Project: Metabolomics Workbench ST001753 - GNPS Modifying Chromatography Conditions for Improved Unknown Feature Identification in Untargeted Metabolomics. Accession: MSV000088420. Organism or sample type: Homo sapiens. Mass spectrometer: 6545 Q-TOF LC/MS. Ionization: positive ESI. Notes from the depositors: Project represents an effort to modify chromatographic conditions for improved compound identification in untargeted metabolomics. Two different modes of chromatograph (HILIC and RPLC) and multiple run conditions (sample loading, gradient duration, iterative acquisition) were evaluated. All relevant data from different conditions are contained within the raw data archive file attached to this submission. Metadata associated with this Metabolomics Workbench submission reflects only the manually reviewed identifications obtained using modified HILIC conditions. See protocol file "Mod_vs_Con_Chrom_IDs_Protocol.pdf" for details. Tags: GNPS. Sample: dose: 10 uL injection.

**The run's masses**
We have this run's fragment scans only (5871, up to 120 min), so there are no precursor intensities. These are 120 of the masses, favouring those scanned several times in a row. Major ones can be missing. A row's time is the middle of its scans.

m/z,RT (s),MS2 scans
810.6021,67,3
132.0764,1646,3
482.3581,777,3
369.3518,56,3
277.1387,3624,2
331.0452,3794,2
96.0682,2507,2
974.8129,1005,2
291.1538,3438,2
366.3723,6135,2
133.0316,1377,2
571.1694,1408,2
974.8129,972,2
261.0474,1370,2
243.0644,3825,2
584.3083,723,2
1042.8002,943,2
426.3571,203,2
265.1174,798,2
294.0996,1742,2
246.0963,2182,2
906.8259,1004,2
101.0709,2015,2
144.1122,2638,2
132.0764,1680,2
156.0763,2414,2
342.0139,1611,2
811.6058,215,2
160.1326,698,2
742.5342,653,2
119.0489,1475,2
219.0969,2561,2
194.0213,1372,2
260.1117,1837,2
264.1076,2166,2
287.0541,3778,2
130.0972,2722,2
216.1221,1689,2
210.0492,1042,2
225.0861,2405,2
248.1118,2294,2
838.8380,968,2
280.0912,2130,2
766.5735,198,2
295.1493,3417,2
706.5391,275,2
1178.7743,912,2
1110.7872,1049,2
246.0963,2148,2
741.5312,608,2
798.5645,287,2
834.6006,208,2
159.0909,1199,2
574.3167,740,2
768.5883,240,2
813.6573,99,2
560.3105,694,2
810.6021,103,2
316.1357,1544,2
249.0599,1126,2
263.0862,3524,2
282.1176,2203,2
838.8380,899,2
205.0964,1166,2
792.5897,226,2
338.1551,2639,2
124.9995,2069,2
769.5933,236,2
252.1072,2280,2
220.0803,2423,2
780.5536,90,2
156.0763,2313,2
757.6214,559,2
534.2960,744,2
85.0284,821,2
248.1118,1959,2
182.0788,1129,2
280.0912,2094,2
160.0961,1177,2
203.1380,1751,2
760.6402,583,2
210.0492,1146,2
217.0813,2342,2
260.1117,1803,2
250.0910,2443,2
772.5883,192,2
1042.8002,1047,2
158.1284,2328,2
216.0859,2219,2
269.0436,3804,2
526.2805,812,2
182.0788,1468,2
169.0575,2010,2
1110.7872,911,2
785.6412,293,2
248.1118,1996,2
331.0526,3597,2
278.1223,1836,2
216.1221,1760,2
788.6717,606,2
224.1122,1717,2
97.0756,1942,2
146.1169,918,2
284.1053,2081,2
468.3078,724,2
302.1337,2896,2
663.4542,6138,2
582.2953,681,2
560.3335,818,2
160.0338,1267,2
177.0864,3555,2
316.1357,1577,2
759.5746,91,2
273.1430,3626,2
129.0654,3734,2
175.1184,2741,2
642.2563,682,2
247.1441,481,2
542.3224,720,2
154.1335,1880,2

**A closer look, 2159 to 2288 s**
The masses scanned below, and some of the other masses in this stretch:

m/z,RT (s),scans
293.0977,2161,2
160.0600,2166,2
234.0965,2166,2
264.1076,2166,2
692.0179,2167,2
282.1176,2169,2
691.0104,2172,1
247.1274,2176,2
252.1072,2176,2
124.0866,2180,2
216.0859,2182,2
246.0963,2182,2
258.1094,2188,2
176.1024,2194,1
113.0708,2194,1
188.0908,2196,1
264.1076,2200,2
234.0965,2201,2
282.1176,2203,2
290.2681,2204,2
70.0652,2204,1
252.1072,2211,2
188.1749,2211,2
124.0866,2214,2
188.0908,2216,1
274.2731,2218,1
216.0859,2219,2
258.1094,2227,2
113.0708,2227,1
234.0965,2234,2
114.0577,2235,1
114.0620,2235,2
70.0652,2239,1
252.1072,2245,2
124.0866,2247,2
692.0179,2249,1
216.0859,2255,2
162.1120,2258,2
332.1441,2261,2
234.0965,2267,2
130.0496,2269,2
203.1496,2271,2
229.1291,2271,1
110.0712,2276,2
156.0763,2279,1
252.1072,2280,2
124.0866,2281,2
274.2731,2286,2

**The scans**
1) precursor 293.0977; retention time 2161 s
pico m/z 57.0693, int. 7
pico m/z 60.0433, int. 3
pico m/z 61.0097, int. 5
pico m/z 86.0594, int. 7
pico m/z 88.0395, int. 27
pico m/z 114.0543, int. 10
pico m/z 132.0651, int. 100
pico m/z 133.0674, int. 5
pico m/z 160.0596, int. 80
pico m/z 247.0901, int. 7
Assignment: Neutral formula C10H16N2O8 ([M+H]+); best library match EDTA, SMILES O=C(O)CN(CCN(CC(=O)O)CC(=O)O)CC(=O)O.
Assigned peaks: 160.0596: C6H10NO4+ (*CCN(CC(=O)O)CC(=O)O) | 132.0651: C5H10NO3+ | 114.0543: C5H8NO2+ | 88.0395: C3H6NO2+ | 86.0594: C4H8NO+ | 60.0433: C2H6NO+

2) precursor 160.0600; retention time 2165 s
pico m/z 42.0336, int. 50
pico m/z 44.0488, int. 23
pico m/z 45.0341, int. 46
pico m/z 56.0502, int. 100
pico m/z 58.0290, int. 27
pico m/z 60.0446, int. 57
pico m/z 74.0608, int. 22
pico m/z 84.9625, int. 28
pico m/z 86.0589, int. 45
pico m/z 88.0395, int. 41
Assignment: Ion formula C6H10NO4+; adduct and structure open.
Assigned peaks: 88.0395: C3H6NO2+ | 86.0589: C4H8NO+ | 74.0608: C3H8NO+ | 60.0446: C2H6NO+ | 58.0290: C2H4NO+ | 56.0502: C3H6N+ | 45.0341: C2H5O+ | 44.0488: C2H6N+ | 42.0336: C2H4N+

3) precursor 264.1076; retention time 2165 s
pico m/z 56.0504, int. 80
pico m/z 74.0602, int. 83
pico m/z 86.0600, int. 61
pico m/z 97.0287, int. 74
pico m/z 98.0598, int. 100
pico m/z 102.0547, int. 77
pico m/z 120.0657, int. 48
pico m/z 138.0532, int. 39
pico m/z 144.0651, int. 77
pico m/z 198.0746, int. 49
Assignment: Ion formula C10H18NO7+; adduct and structure open.
Assigned peaks: 198.0746: C9H12NO4+ | 144.0651: C6H10NO3+ | 120.0657: C4H10NO3+ | 102.0547: C4H8NO2+ | 98.0598: C5H8NO+ | 97.0287: C5H5O2+ | 86.0600: C4H8NO+ | 74.0602: C3H8NO+ | 56.0504: C3H6N+

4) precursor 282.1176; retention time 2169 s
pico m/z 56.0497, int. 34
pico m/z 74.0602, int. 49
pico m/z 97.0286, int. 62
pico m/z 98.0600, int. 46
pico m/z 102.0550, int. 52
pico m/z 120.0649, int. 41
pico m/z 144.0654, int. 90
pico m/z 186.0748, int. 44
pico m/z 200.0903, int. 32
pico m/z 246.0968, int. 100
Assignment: Likely formula C10H19NO8 ([M+H]+, ion C10H20NO8+).
Assigned peaks: 246.0968: C10H16NO6+ | 200.0903: C9H14NO4+ | 186.0748: C8H12NO4+ | 144.0654: C6H10NO3+ | 120.0649: C4H10NO3+ | 102.0550: C4H8NO2+ | 98.0600: C5H8NO+ | 97.0286: C5H5O2+ | 74.0602: C3H8NO+ | 56.0497: C3H6N+
Candidates for C10H19NO8 [M+H]+, with the chance of each: CC(O)C(NCC1(O)OCC(O)C(O)C1O)C(=O)O (0.09) | CC(O)C(NCC(=O)C(O)C(O)C(O)CO)C(=O)O (0.06) | CC(O)C(NC(C=O)C(O)C(O)C(O)CO)C(=O)O (in silico) (0.06) | N-(1-Deoxy-1-fructosyl)threonine, CC(O)C(NCC1(O)OC(CO)C(O)C1O)C(=O)O (0.04) | other (0.75)

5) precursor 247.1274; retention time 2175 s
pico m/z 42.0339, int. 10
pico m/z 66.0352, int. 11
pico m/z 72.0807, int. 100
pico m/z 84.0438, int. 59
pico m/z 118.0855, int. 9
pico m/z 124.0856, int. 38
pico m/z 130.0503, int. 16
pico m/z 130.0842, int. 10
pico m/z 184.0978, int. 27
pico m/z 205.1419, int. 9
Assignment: Likely formula C10H18N2O5 ([M+H]+, ion C10H19N2O5+). Class: Carboxylic acids and derivatives.
Assigned peaks: 184.0978: C9H14NO3+ | 130.0503: C5H8NO3+ | 118.0855: C5H12NO2+ | 84.0438: C4H6NO+ | 72.0807: C4H10N+ | 42.0339: C2H4N+
Candidates for C10H18N2O5 [M+H]+, with the chance of each: gamma-glutamylvaline, CC(C)C(NC(=O)CCC(N)C(=O)O)C(=O)O (0.46) | 2-amino-5-[[(1S)-1-carboxybutyl]amino]-5-oxopentanoic acid, CCCC(NC(=O)CCC(N)C(=O)O)C(=O)O (0.08) | H-glu-val-oh, CC(C)C(NC(=O)C(N)CCC(=O)O)C(=O)O (0.04) | other (0.42)

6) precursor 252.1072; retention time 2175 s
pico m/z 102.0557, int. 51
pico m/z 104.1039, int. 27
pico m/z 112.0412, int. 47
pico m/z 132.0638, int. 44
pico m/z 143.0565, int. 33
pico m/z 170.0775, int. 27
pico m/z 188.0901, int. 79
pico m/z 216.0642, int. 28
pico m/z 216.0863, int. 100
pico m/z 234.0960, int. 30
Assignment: Likely formula C9H17NO7 ([M+H]+, ion C9H18NO7+). Class: Carboxylic acids and derivatives.
Assigned peaks: 234.0960: C9H16NO6+ | 216.0863: C9H14NO5+ | 102.0557: C4H8NO2+
Candidates for C9H17NO7 [M+H]+, with the chance of each: N-(1-Deoxy-1-fructosyl)alanine, CC(NCC1(O)OC(CO)C(O)C1O)C(=O)O (0.17) | N-(1-deoxy-fructopyranos-1-yl)-alanine betaine, CC(NCC1(O)OCC(O)C(O)C1O)C(=O)O (0.11) | CC(NCC(=O)C(O)C(O)C(O)CO)C(=O)O (0.06) | CC(NC(C=O)C(O)C(O)C(O)CO)C(=O)O (0.04) | CC(NC1(CO)OCC(O)C(O)C1O)C(=O)O (0.04) | other (0.58)

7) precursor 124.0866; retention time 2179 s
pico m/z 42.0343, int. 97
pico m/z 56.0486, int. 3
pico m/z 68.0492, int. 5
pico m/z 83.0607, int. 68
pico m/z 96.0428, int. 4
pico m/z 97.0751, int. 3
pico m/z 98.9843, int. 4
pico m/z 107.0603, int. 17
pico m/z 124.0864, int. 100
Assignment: Ion formula C6H10N3+; adduct and structure open.
Assigned peaks: 124.0864: precursor | 107.0603: C6H7N2+ | 83.0607: C4H7N2+ | 68.0492: C4H6N+ | 42.0343: C2H4N+

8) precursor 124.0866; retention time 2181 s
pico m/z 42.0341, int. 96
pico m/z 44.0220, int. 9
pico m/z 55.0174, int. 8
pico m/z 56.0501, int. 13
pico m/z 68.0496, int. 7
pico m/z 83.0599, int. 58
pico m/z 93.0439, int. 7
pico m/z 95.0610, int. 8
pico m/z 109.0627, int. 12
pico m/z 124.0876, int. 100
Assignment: Ion formula C6H10N3+; adduct and structure open.
Assigned peaks: 124.0876: precursor | 109.0627: C5H7N3+• | 95.0610: C5H7N2+ | 93.0439: C5H5N2+ | 83.0599: C4H7N2+ | 68.0496: C4H6N+ | 56.0501: C3H6N+ | 42.0341: C2H4N+

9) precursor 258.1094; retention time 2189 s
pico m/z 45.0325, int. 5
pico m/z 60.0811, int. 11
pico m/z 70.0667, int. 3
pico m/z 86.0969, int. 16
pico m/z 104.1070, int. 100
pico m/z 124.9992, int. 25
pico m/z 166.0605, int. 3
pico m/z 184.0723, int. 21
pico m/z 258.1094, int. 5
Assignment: Level 2: Glycero-3-phosphocholine | C8H20NO6P | [M+H]+ | C[N+](C)(C)CCOP(=O)([O-])OCC(O)CO.
Assigned peaks: 258.1094: precursor | 184.0723: C5H15NO4P+ | 124.9992: C2H6O4P+ | 104.1070: C5H14NO+ | 86.0969: C5H12N+ | 60.0811: C3H10N+ | 45.0325: C2H5O+

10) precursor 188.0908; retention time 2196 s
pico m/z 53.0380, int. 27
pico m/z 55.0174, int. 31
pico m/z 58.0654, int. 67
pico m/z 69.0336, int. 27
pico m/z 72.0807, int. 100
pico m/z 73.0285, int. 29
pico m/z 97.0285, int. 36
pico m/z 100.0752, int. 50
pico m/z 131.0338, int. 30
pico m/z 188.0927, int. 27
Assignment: Ion formula C8H14NO4+; adduct and structure open.
Assigned peaks: 188.0927: precursor | 131.0338: C5H7O4+ | 100.0752: C5H10NO+ | 97.0285: C5H5O2+ | 73.0285: C3H5O2+ | 72.0807: C4H10N+ | 69.0336: C4H5O+ | 58.0654: C3H8N+ | 55.0174: C3H3O+ | 53.0380: C4H5+

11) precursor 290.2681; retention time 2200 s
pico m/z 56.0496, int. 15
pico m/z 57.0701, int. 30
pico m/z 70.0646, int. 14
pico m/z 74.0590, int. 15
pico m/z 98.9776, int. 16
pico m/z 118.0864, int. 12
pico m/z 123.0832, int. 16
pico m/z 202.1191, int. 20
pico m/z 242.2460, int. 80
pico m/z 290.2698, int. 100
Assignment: Ion formula C16H36NO3+; adduct and structure open.
Assigned peaks: 290.2698: precursor | 242.2460: C15H32NO+ | 118.0864: C5H12NO2+ | 74.0590: C3H8NO+ | 70.0646: C4H8N+ | 57.0701: C4H9+ | 56.0496: C3H6N+

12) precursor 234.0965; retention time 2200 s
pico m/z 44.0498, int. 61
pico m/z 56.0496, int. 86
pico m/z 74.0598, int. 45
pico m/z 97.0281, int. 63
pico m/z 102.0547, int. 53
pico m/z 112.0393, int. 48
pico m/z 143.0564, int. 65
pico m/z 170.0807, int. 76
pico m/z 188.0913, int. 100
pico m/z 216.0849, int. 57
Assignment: Ion formula C9H16NO6+; adduct and structure open. Class: Carboxylic acids and derivatives.
Assigned peaks: 188.0913: C8H14NO4+ | 170.0807: C8H12NO3+ | 112.0393: C5H6NO2+ | 102.0547: C4H8NO2+ | 97.0281: C5H5O2+ | 74.0598: C3H8NO+ | 56.0496: C3H6N+ | 44.0498: C2H6N+

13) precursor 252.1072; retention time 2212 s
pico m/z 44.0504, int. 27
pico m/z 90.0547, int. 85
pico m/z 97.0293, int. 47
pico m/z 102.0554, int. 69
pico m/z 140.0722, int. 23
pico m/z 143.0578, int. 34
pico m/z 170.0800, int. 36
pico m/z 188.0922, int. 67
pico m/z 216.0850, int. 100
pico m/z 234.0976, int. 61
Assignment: Likely formula C9H17NO7 ([M+H]+, ion C9H18NO7+). Class: Carboxylic acids and derivatives.
Assigned peaks: 234.0976: C9H16NO6+ | 216.0850: C9H14NO5+ | 188.0922: C8H14NO4+ | 170.0800: C8H12NO3+ | 102.0554: C4H8NO2+ | 97.0293: C5H5O2+ | 90.0547: C3H8NO2+ | 44.0504: C2H6N+
Candidates for C9H17NO7 [M+H]+, with the chance of each: N-(1-Deoxy-1-fructosyl)alanine, CC(NCC1(O)OC(CO)C(O)C1O)C(=O)O (0.17) | N-(1-deoxy-fructopyranos-1-yl)-alanine betaine, CC(NCC1(O)OCC(O)C(O)C1O)C(=O)O (0.11) | CC(NCC(=O)C(O)C(O)C(O)CO)C(=O)O (0.06) | CC(NC(C=O)C(O)C(O)C(O)CO)C(=O)O (0.04) | CC(NC1(CO)OCC(O)C(O)C1O)C(=O)O (0.04) | other (0.58)

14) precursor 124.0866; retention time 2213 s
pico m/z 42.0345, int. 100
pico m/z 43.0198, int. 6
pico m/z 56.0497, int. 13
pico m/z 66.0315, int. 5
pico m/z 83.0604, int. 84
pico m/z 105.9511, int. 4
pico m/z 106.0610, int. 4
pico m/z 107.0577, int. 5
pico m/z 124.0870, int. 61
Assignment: Ion formula C6H10N3+; adduct and structure open.
Assigned peaks: 124.0870: precursor | 83.0604: C4H7N2+ | 56.0497: C3H6N+ | 42.0345: C2H4N+

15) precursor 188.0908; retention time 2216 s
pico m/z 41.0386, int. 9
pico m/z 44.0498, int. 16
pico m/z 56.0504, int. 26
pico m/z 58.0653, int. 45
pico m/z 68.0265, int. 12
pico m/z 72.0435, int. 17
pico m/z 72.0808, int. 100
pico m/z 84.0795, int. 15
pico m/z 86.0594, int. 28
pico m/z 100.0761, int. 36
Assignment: Ion formula C8H14NO4+; adduct and structure open.
Assigned peaks: 100.0761: C5H10NO+ | 86.0594: C4H8NO+ | 72.0808: C4H10N+ | 72.0435: C3H6NO+ | 58.0653: C3H8N+ | 56.0504: C3H6N+ | 44.0498: C2H6N+ | 41.0386: C3H5+

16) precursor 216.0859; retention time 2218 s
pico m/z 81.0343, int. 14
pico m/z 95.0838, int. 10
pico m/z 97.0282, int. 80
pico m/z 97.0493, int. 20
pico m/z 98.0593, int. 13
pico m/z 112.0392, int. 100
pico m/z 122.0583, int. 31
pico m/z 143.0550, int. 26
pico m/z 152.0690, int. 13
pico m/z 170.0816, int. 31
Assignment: Ion formula C9H14NO5+; adduct and structure open.
Assigned peaks: 170.0816: C8H12NO3+ | 112.0392: C5H6NO2+ | 98.0593: C5H8NO+ | 97.0282: C5H5O2+ | 81.0343: C5H5O+

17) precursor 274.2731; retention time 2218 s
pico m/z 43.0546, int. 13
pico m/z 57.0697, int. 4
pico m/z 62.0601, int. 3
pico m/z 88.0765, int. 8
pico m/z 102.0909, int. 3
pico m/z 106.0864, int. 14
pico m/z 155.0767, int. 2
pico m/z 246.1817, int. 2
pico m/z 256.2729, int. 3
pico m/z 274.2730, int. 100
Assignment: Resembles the [M+H]+ spectrum of 4-Dodecylmorpholine (CCCCCCCCCCCCN1CCOCC1, m/z 256.2635); the precursor differs by +H2O. Ion formula C16H36NO2+. The scaffold is a hypothesis.
Assigned peaks: 274.2730: precursor | 106.0864: C4H12NO2+ | 102.0909: C5H12NO+ | 88.0765: C4H10NO+ | 62.0601: C2H8NO+ | 57.0697: C4H9+ | 43.0546: C3H7+

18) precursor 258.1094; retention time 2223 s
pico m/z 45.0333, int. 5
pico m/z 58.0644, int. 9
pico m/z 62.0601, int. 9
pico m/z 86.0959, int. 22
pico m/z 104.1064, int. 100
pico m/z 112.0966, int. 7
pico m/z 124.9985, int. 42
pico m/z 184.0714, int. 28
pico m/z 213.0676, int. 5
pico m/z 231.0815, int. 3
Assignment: Level 2: Glycero-3-phosphocholine | C8H20NO6P | [M+H]+ | C[N+](C)(C)CCOP(=O)([O-])OCC(O)CO.
Assigned peaks: 104.1064: C5H14NO+ | 86.0959: C5H12N+ | 45.0333: C2H5O+

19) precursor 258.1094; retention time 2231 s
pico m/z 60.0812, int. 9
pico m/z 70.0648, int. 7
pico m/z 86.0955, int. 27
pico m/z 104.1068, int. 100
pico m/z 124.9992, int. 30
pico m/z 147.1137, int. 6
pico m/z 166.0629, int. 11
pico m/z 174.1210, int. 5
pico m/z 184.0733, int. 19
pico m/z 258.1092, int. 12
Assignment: [M+H]+ of Glycero-3-phosphocholine (C8H20NO6P); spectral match. C[N+](C)(C)CCOP(=O)([O-])OCC(O)CO. Belongs to Glycerophospholipids.
Assigned peaks: 258.1092: precursor | 184.0733: C5H15NO4P+ | 166.0629: C5H13NO3P+ | 124.9992: C2H6O4P+ | 104.1068: C5H14NO+ | 86.0955: C5H12N+ | 60.0812: C3H10N+

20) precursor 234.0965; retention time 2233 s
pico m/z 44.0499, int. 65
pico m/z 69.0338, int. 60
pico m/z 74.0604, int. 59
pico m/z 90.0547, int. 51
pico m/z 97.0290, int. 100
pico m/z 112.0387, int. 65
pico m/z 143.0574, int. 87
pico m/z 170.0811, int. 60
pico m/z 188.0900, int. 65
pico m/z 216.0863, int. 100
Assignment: Ion formula C9H16NO6+; adduct and structure open. Class: Carboxylic acids and derivatives.
Assigned peaks: 216.0863: C9H14NO5+ | 170.0811: C8H12NO3+ | 112.0387: C5H6NO2+ | 97.0290: C5H5O2+ | 90.0547: C3H8NO2+ | 74.0604: C3H8NO+ | 69.0338: C4H5O+ | 44.0499: C2H6N+

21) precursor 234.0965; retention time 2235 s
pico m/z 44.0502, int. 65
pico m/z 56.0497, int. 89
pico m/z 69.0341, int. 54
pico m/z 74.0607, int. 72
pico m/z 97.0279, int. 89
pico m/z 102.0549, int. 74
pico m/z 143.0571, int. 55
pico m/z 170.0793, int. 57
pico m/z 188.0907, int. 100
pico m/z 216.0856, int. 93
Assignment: Ion formula C9H16NO6+; adduct and structure open.
Assigned peaks: 216.0856: C9H14NO5+ | 188.0907: C8H14NO4+ | 102.0549: C4H8NO2+ | 97.0279: C5H5O2+ | 74.0607: C3H8NO+ | 69.0341: C4H5O+ | 56.0497: C3H6N+ | 44.0502: C2H6N+

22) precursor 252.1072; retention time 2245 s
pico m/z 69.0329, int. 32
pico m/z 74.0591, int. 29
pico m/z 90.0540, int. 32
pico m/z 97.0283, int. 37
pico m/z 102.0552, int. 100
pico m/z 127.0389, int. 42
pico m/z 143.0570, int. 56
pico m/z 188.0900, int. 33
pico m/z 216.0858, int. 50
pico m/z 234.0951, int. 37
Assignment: Likely formula C9H17NO7 ([M+H]+, ion C9H18NO7+). Class: Carboxylic acids and derivatives.
Assigned peaks: 216.0858: C9H14NO5+ | 127.0389: C6H7O3+ | 102.0552: C4H8NO2+ | 97.0283: C5H5O2+ | 90.0540: C3H8NO2+ | 74.0591: C3H8NO+ | 69.0329: C4H5O+
Candidates for C9H17NO7 [M+H]+, with the chance of each: N-(1-Deoxy-1-fructosyl)alanine, CC(NCC1(O)OC(CO)C(O)C1O)C(=O)O (0.16) | N-(1-deoxy-fructopyranos-1-yl)-alanine betaine, CC(NCC1(O)OCC(O)C(O)C1O)C(=O)O (0.11) | CC(NCC(=O)C(O)C(O)C(O)CO)C(=O)O (0.06) | CC(NC(C=O)C(O)C(O)C(O)CO)C(=O)O (0.04) | CC(NC1(CO)OCC(O)C(O)C1O)C(=O)O (0.04) | other (0.59)

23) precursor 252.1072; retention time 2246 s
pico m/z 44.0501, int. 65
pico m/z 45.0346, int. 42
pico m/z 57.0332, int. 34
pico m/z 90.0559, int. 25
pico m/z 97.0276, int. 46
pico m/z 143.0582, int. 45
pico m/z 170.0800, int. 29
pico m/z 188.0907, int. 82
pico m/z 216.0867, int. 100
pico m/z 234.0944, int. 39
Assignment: Likely formula C9H17NO7 ([M+H]+, ion C9H18NO7+).
Assigned peaks: 216.0867: C9H14NO5+ | 188.0907: C8H14NO4+ | 170.0800: C8H12NO3+ | 97.0276: C5H5O2+ | 90.0559: C3H8NO2+ | 57.0332: C3H5O+ | 44.0501: C2H6N+
Candidates for C9H17NO7 [M+H]+, with the chance of each: CC(NC(C=O)C(O)C(O)C(O)CO)C(=O)O (0.08) | N-(1-deoxy-fructopyranos-1-yl)-alanine betaine, CC(NCC1(O)OCC(O)C(O)C1O)C(=O)O (0.06) | CC(N)C(=O)OC(C=O)C(O)C(O)C(O)CO (0.04) | CC(OC(C(N)C=O)C(O)C(O)CO)C(=O)O (0.03) | CC(N)C(=O)OCC(=O)C(O)C(O)C(O)CO (0.03) | other (0.76)

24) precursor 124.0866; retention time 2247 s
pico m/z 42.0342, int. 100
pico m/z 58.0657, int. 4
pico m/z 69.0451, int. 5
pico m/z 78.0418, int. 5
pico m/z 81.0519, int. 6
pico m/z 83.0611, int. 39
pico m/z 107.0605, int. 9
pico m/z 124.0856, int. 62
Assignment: Ion formula C6H10N3+; adduct and structure open.
Assigned peaks: 124.0856: precursor | 107.0605: C6H7N2+ | 83.0611: C4H7N2+ | 69.0451: C3H5N2+ | 58.0657: C3H8N+ | 42.0342: C2H4N+

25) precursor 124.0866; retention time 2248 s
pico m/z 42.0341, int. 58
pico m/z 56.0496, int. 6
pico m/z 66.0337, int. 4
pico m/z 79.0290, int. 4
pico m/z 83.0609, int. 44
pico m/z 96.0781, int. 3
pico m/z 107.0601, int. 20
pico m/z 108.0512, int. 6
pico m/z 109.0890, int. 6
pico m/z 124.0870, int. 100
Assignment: Ion formula C6H10N3+; adduct and structure open.
Assigned peaks: 124.0870: precursor | 107.0601: C6H7N2+ | 83.0609: C4H7N2+ | 79.0290: C4H3N2+ | 66.0337: C4H4N+ | 56.0496: C3H6N+ | 42.0341: C2H4N+

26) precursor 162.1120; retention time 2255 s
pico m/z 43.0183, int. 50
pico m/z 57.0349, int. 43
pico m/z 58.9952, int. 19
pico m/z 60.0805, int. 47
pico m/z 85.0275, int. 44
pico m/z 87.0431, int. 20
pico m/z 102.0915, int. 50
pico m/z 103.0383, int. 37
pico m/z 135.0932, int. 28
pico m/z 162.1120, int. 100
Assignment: Ion formula C7H16NO3+; adduct and structure open.
Assigned peaks: 162.1120: precursor | 103.0383: C4H7O3+ | 102.0915: C5H12NO+ | 87.0431: C4H7O2+ | 85.0275: C4H5O2+ | 60.0805: C3H10N+ | 43.0183: C2H3O+

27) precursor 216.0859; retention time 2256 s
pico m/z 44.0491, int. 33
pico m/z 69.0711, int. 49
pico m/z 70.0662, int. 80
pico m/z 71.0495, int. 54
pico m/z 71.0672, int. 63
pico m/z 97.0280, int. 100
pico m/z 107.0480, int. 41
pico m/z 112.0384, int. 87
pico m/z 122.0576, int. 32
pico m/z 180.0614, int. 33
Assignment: Likely formula C9H13NO5 ([M+H]+, ion C9H14NO5+).
Assigned peaks: 112.0384: C5H6NO2+ | 107.0480: C7H7O+ | 97.0280: C5H5O2+ | 71.0495: C4H7O+ | 70.0662: C4H8N+ | 44.0491: C2H6N+
Candidates for C9H13NO5 [M+H]+, with the chance of each: Succinyl-L-proline, O=C(O)CCC(=O)N1CCCC1C(=O)O (0.06) | CCOC(=O)N1CCC(=O)C(C(=O)O)C1 (in silico) (0.04) | other (0.90)

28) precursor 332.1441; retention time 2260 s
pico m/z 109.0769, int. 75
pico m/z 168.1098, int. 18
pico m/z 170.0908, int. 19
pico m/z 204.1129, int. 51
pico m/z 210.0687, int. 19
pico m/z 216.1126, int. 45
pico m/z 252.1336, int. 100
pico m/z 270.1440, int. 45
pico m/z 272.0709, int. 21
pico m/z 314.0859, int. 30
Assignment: Likely formula C13H21N3O7 ([M+H]+, ion C13H22N3O7+).
Assigned peaks: 270.1440: C12H20N3O4+ | 252.1336: C12H18N3O3+ | 216.1126: C12H14N3O+ | 204.1129: C11H14N3O+ | 109.0769: C6H9N2+
Candidates for C13H21N3O7 [M+H]+, with the chance of each: Cn1cnc(CC(NCC(=O)C(O)C(O)C(O)CO)C(=O)O)c1 (in silico) (0.08) | Cn1cnc(CC(NCC2(O)OC(CO)C(O)C2O)C(=O)O)c1 (in silico) (0.04) | other (0.88)

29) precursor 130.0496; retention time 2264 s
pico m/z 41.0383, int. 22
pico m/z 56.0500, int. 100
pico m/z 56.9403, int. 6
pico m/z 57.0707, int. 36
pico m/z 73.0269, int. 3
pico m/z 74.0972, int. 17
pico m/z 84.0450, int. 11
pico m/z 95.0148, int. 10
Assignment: Ion formula C5H8NO3+; adduct and structure open. Class: Carboxylic acids and derivatives.
Assigned peaks: 84.0450: C4H6NO+ | 56.0500: C3H6N+ | 41.0383: C3H5+
Candidates for C5H7NO3 [M+H]+, with the chance of each: Pyroglutamic acid, O=C1CCC(C(=O)O)N1 (0.19) | 1-formylazetidine-2-carboxylic acid, O=CN1CCC1C(=O)O (0.11) | other (0.70)

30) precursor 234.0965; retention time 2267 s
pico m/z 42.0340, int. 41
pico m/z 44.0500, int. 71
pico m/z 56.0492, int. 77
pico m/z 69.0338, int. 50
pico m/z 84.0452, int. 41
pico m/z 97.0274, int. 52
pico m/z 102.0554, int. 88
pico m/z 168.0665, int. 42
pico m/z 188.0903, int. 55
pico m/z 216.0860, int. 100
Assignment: Ion formula C9H16NO6+; adduct and structure open. Class: Carboxylic acids and derivatives.
Assigned peaks: 216.0860: C9H14NO5+ | 188.0903: C8H14NO4+ | 168.0665: C8H10NO3+ | 102.0554: C4H8NO2+ | 97.0274: C5H5O2+ | 84.0452: C4H6NO+ | 69.0338: C4H5O+ | 56.0492: C3H6N+ | 44.0500: C2H6N+ | 42.0340: C2H4N+

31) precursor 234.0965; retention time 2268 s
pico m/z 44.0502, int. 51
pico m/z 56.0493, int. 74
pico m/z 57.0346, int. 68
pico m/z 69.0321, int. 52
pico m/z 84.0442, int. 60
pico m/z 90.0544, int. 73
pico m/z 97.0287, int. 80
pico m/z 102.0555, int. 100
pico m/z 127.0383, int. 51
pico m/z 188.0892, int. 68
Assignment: Ion formula C9H16NO6+; adduct and structure open. Class: Carboxylic acids and derivatives.
Assigned peaks: 127.0383: C6H7O3+ | 102.0555: C4H8NO2+ | 97.0287: C5H5O2+ | 90.0544: C3H8NO2+ | 84.0442: C4H6NO+ | 57.0346: C3H5O+ | 56.0493: C3H6N+ | 44.0502: C2H6N+

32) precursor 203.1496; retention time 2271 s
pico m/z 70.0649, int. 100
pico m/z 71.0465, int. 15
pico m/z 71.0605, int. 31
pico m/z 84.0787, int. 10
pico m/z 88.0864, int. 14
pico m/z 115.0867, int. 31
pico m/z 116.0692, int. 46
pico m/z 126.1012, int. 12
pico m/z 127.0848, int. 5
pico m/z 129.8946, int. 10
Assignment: [M+H]+ of Symmetric dimethylarginine (C8H18N4O2); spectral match. CN=C(NC)NCCCC(N)C(=O)O. Belongs to Organic acids and derivatives / Carboxylic acids and derivatives.
Assigned peaks: 115.0867: C5H11N2O+ | 88.0864: C3H10N3+ | 71.0605: C3H7N2+ | 70.0649: C4H8N+

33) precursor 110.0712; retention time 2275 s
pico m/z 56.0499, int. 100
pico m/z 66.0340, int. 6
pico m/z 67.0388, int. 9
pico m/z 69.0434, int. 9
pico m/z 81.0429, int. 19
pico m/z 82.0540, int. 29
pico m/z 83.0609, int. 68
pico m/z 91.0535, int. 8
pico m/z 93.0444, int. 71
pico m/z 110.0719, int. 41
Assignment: Ion formula C5H8N3+; adduct and structure open. May be an in-source fragment.
Assigned peaks: 110.0719: precursor | 93.0444: C5H5N2+ | 83.0609: C4H7N2+ | 66.0340: C4H4N+ | 56.0499: C3H6N+

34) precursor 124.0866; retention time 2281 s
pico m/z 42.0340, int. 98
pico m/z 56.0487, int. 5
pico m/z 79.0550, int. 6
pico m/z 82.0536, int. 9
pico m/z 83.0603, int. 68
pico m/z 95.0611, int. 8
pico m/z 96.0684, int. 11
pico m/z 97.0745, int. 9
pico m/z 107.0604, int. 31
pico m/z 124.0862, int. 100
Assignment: Ion formula C6H10N3+; adduct and structure open.
Assigned peaks: 124.0862: precursor | 107.0604: C6H7N2+ | 95.0611: C5H7N2+ | 83.0603: C4H7N2+ | 56.0487: C3H6N+ | 42.0340: C2H4N+

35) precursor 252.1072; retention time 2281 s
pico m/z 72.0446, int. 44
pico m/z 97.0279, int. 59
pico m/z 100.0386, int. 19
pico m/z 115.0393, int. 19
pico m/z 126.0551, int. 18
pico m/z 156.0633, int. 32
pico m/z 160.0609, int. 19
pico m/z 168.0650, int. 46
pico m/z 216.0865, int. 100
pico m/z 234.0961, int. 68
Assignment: Likely formula C9H17NO7 ([M+H]+, ion C9H18NO7+).
Assigned peaks: 234.0961: C9H16NO6+ | 216.0865: C9H14NO5+ | 168.0650: C8H10NO3+ | 160.0609: C6H10NO4+ | 126.0551: C6H8NO2+ | 115.0393: C5H7O3+ | 100.0386: C4H6NO2+ | 97.0279: C5H5O2+ | 72.0446: C3H6NO+
Candidates for C9H17NO7 [M+H]+, with the chance of each: CC(NC(C=O)C(O)C(O)C(O)CO)C(=O)O (0.22) | CC(N)C(=O)OC(C=O)C(O)C(O)C(O)CO (0.09) | CC(OC(C(N)C=O)C(O)C(O)CO)C(=O)O (0.04) | NCCC(=O)OC(C=O)C(O)C(O)C(O)CO (0.03) | other (0.62)

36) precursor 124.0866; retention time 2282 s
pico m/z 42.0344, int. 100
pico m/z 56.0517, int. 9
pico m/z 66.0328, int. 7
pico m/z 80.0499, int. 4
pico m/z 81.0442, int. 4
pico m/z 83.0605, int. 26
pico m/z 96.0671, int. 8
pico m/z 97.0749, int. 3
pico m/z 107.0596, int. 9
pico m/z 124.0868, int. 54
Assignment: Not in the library, but it fragments like 2,3,5-Trimethylpyrazine (Cc1cnc(C)c(C)n1) offset by +0.9952 = +N -CH. Formula C6H9N3, [M+H]+. The link is tentative.
Assigned peaks: 124.0868: precursor | 107.0596: C6H7N2+ | 97.0749: C5H9N2+ | 83.0605: C4H7N2+ | 81.0442: C4H5N2+ | 80.0499: C5H6N+ | 66.0328: C4H4N+ | 42.0344: C2H4N+

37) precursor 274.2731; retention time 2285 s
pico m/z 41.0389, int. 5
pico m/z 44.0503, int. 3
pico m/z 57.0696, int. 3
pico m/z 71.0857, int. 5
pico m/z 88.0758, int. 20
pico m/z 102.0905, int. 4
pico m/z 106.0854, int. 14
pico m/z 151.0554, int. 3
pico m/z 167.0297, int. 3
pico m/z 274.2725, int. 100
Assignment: Ion formula C16H36NO2+; adduct and structure open.
Assigned peaks: 274.2725: precursor | 106.0854: C4H12NO2+ | 102.0905: C5H12NO+ | 88.0758: C4H10NO+ | 71.0857: C5H11+ | 57.0696: C4H9+ | 44.0503: C2H6N+ | 41.0389: C3H5+

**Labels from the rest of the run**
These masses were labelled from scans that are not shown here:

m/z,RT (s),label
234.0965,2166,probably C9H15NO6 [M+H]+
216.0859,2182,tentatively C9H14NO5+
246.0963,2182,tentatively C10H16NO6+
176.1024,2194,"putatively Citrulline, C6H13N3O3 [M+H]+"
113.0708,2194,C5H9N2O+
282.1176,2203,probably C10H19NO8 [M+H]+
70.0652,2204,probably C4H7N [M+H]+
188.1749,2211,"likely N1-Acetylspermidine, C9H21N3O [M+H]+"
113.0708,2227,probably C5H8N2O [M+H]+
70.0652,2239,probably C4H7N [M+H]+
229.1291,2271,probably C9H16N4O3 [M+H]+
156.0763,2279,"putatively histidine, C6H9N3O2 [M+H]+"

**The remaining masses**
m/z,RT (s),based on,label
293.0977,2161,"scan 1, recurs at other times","putatively EDTA, C10H16N2O8 [M+H]+, usually a lab contaminant (perhaps background, or a peak's tail)"
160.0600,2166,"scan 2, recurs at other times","C6H10NO4+ (perhaps background, or a peak's tail)"
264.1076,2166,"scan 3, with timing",probably [M+H-H2O]+ of the molecule that gives 282.1176 (C10H19NO8)
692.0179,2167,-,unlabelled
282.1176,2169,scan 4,probably C10H19NO8 [M+H]+
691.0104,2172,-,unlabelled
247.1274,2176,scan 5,probably C10H18N2O5 [M+H]+
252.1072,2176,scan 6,probably C9H17NO7 [M+H]+
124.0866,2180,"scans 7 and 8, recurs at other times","C6H10N3+ (perhaps background, or a peak's tail)"
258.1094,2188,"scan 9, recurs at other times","putatively Glycero-3-phosphocholine, C8H20NO6P [M+H]+ (perhaps background, or a peak's tail)"
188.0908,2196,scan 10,C8H14NO4+
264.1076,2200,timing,probably [M+H-H2O]+ of the molecule that gives 282.1176 (C10H19NO8)
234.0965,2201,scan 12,C9H16NO6+
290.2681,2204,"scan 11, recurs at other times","C16H36NO3+ (perhaps background, or a peak's tail)"
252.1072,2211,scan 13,probably C9H17NO7 [M+H]+
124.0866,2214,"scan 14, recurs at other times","C6H10N3+ (perhaps background, or a peak's tail)"
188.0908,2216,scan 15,C8H14NO4+
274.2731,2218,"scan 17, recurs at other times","C16H36NO2+ (perhaps background, or a peak's tail)"
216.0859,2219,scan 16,C9H14NO5+
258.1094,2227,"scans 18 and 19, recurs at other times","putatively Glycero-3-phosphocholine, C8H20NO6P [M+H]+ (perhaps background, or a peak's tail)"
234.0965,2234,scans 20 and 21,C9H16NO6+
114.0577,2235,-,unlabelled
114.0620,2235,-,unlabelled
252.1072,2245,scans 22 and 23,probably C9H17NO7 [M+H]+
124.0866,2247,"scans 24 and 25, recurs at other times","C6H10N3+ (perhaps background, or a peak's tail)"
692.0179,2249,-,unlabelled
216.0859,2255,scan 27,probably C9H13NO5 [M+H]+
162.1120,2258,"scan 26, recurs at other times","C7H16NO3+ (perhaps background, or a peak's tail)"
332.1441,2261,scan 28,probably C13H21N3O7 [M+H]+
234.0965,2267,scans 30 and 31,C9H16NO6+
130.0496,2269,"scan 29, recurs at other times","C5H8NO3+ (perhaps background, or a peak's tail)"
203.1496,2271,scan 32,"putatively Symmetric dimethylarginine, C8H18N4O2 [M+H]+"
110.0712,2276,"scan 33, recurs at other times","C5H8N3+ (perhaps background, or a peak's tail)"
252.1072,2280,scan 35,probably C9H17NO7 [M+H]+
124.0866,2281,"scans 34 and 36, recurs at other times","probably C6H9N3 [M+H]+ (perhaps background, or a peak's tail)"
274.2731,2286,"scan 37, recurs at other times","C16H36NO2+ (perhaps background, or a peak's tail)"

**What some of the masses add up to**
- At 2169 s, 2 masses probably come from one molecule, C10H19NO8: 282.1176 [M+H]+ and 264.1076 [M+H-H2O]+.
- At 2203 s, 2 masses probably come from one molecule, C10H19NO8: 282.1176 [M+H]+ and 264.1076 [M+H-H2O]+.